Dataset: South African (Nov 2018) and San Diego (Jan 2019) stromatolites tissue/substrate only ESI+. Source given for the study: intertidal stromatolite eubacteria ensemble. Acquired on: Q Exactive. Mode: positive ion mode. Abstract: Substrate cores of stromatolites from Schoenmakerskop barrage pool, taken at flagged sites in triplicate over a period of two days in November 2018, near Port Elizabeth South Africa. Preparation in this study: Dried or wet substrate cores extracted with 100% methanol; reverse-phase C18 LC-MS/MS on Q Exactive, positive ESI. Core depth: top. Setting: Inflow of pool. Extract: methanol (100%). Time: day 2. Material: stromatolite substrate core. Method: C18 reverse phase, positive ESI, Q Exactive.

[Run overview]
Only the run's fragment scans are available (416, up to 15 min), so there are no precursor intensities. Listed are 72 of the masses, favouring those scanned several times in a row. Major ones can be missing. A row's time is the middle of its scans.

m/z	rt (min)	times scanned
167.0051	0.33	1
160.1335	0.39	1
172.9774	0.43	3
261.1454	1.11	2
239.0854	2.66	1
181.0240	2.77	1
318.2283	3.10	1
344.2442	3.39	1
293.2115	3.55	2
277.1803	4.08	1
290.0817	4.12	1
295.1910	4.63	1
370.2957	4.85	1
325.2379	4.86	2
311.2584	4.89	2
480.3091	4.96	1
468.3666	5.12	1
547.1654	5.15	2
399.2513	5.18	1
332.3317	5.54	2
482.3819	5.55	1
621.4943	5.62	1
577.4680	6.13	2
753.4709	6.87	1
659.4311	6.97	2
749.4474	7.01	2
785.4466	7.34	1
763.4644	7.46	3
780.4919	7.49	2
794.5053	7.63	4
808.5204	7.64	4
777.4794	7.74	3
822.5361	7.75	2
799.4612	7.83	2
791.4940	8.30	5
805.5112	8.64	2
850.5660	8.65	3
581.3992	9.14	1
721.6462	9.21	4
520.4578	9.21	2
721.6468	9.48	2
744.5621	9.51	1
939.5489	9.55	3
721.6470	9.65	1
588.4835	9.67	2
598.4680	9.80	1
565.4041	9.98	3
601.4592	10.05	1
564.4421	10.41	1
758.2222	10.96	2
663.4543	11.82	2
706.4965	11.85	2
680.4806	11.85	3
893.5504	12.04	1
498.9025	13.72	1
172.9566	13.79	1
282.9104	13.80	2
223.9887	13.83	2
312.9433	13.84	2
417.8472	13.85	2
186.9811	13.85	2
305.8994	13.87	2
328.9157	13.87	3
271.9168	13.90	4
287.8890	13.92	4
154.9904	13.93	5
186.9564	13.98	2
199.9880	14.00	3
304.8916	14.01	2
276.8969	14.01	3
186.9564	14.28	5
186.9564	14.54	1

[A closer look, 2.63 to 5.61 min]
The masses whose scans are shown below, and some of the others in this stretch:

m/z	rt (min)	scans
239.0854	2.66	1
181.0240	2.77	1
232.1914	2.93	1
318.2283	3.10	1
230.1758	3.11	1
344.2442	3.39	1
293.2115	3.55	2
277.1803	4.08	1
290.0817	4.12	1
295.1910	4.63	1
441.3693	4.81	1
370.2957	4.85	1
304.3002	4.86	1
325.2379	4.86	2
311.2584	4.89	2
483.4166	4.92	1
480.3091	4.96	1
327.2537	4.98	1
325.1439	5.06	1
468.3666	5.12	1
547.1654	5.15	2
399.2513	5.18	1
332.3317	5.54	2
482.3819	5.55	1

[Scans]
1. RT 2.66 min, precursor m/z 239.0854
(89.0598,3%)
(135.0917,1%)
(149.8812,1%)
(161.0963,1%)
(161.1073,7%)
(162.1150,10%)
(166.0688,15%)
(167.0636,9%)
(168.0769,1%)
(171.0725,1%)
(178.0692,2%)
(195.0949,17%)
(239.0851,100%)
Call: The ion is C11H15N2O2S+.
Assigned peaks: 239.0851 = C11H15N2O2S+ (precursor) | 195.0949 = C10H15N2S+ (CO2 lost) | 178.0692 = C10H12NS+ (CH3NO2 lost) | 167.0636 = C8H11N2S+ (C3H4O2 lost) | 166.0688 = C9H12NS+ (C2H3NO2 lost) | 162.1150 = C10H14N2+• | 161.1073 = C10H13N2+ (CH2O2S lost) | 161.0963 = C11H13O+ (H2N2OS lost) | 135.0917 = C8H11N2+

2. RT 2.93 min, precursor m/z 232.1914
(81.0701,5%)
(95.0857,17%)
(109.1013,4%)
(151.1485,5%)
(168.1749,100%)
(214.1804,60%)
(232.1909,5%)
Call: Likely formula C12H25NO3 ([M+H]+, ion C12H26NO3+).
Assigned peaks: 232.1909 = C12H26NO3+ (precursor) | 214.1804 = C12H24NO2+ (H2O lost) | 168.1749 = C11H22N+ (CH2O2 + H2O lost) | 151.1485 = C11H19+ | 109.1013 = C8H13+ | 95.0857 = C7H11+ | 81.0701 = C6H9+

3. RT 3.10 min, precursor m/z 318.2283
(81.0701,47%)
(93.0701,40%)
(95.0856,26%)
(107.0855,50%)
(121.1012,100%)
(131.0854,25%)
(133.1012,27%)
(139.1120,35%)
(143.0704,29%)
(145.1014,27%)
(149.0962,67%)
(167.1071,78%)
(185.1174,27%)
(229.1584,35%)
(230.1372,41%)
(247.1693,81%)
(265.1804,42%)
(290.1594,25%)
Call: Likely formula C16H28O5 ([M+NH4]+, ion C16H32NO5+).
Assigned peaks: 265.1804 = C16H25O3+ (2 H2O + NH3 lost) | 247.1693 = C16H23O2+ | 229.1584 = C16H21O+ | 185.1174 = C10H17O3+ | 167.1071 = C10H15O2+ | 149.0962 = C10H13O+ | 145.1014 = C11H13+ | 143.0704 = C7H11O3+ | 139.1120 = C9H15O+ | 133.1012 = C10H13+ | 131.0854 = C10H11+ | 121.1012 = C9H13+ | 107.0855 = C8H11+ | 95.0856 = C7H11+ | 93.0701 = C7H9+ | 81.0701 = C6H9+

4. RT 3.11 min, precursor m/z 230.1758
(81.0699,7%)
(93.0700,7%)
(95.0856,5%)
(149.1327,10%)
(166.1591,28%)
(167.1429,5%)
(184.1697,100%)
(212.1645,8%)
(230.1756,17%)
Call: The ion is C12H24NO3+. Likely class: Carboxylic acids and derivatives.
Assigned peaks: 230.1756 = C12H24NO3+ (precursor) | 212.1645 = C12H22NO2+ (H2O lost) | 184.1697 = C11H22NO+ (CH2O2 lost) | 167.1429 = C11H19O+ (CH5NO2 lost) | 166.1591 = C11H20N+ (CH2O2 + H2O lost) | 149.1327 = C11H17+ | 95.0856 = C7H11+ | 93.0700 = C7H9+ | 81.0699 = C6H9+

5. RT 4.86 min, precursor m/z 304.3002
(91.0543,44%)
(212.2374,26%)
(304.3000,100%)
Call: Benzododecinium, CCCCCCCCCCCC[N+](C)(C)Cc1ccccc1 or a close isomer (C21H38N, [M]+). Likely class: Benzene and substituted derivatives.
Assigned peaks: 304.3000 = C21H38N+ (precursor) | 212.2374 = C14H30N+ (C7H8 lost) | 91.0543 = C7H7+

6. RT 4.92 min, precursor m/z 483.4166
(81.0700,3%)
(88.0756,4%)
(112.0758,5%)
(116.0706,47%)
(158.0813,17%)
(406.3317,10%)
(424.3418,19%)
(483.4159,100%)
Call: Best ion formula, uncertain: C28H55N2O4+.
Assigned peaks: 483.4159 = C28H55N2O4+ (precursor) | 424.3418 = C25H46NO4+ (C3H9N lost) | 406.3317 = C25H44NO3+ | 158.0813 = C7H12NO3+ | 116.0706 = C5H10NO2+ | 112.0758 = C6H10NO+ | 88.0756 = C4H10NO+ | 81.0700 = C6H9+

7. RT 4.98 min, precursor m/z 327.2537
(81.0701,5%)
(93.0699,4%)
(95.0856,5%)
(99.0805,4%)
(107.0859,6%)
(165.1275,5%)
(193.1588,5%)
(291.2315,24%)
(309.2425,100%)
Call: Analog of FA 18:3;O2; mass difference +16.0313, +CH4. Ion C19H35O4+, neutral C19H34O4. The link is tentative.
Assigned peaks: 309.2425 = C19H33O3+ (H2O lost) | 291.2315 = C19H31O2+ (2 H2O lost) | 193.1588 = C13H21O+ | 165.1275 = C11H17O+ | 107.0859 = C8H11+ | 99.0805 = C6H11O+ | 95.0856 = C7H11+ | 93.0699 = C7H9+ | 81.0701 = C6H9+

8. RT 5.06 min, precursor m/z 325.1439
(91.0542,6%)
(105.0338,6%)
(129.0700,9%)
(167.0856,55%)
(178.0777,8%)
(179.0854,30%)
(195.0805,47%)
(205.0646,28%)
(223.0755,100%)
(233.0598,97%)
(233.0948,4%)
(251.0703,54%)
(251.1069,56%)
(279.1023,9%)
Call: The ion is C20H21O4+.
Assigned peaks: 279.1023 = C18H15O3+ (C2H6O lost) | 251.1069 = C17H15O2+ (C3H6O2 lost) | 251.0703 = C16H11O3+ (C4H10O lost) | 223.0755 = C15H11O2+ | 205.0646 = C15H9O+ | 195.0805 = C14H11O+ | 179.0854 = C14H11+ | 167.0856 = C13H11+ | 129.0700 = C10H9+ | 105.0338 = C7H5O+ | 91.0542 = C7H7+

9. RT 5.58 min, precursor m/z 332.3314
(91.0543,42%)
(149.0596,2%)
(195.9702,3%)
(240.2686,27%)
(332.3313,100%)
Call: Benzyl-dimethyl-tetradecylammonium, CCCCCCCCCCCCCC[N+](C)(C)Cc1ccccc1 or a close isomer (C23H42N, [M]+). Likely class: Benzene and substituted derivatives.
Assigned peaks: 332.3313 = C23H42N+ (precursor) | 240.2686 = C16H34N+ (C7H8 lost) | 91.0543 = C7H7+

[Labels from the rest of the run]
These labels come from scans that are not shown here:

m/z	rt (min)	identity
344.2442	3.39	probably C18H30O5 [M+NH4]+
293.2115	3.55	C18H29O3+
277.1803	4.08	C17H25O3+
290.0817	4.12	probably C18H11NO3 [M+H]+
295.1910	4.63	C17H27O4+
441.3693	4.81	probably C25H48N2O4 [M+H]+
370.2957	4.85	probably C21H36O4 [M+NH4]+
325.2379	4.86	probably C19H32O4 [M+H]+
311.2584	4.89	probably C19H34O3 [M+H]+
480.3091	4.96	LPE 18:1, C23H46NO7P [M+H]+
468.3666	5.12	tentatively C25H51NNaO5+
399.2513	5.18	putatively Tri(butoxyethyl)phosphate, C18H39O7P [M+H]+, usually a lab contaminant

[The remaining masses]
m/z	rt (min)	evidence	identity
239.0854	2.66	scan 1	C11H15N2O2S+
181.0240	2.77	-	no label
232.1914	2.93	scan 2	probably C12H25NO3 [M+H]+
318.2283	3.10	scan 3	probably C16H28O5 [M+NH4]+
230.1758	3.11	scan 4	C12H24NO3+
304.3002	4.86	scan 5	Benzododecinium or an isomer, C21H38N [M]+, usually a lab contaminant
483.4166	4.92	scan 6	tentatively C28H55N2O4+
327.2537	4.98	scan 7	C19H35O4+
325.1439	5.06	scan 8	C20H21O4+
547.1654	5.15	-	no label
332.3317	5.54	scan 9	Benzyl-dimethyl-tetradecylammonium or an isomer, C23H42N [M]+, usually a lab contaminant
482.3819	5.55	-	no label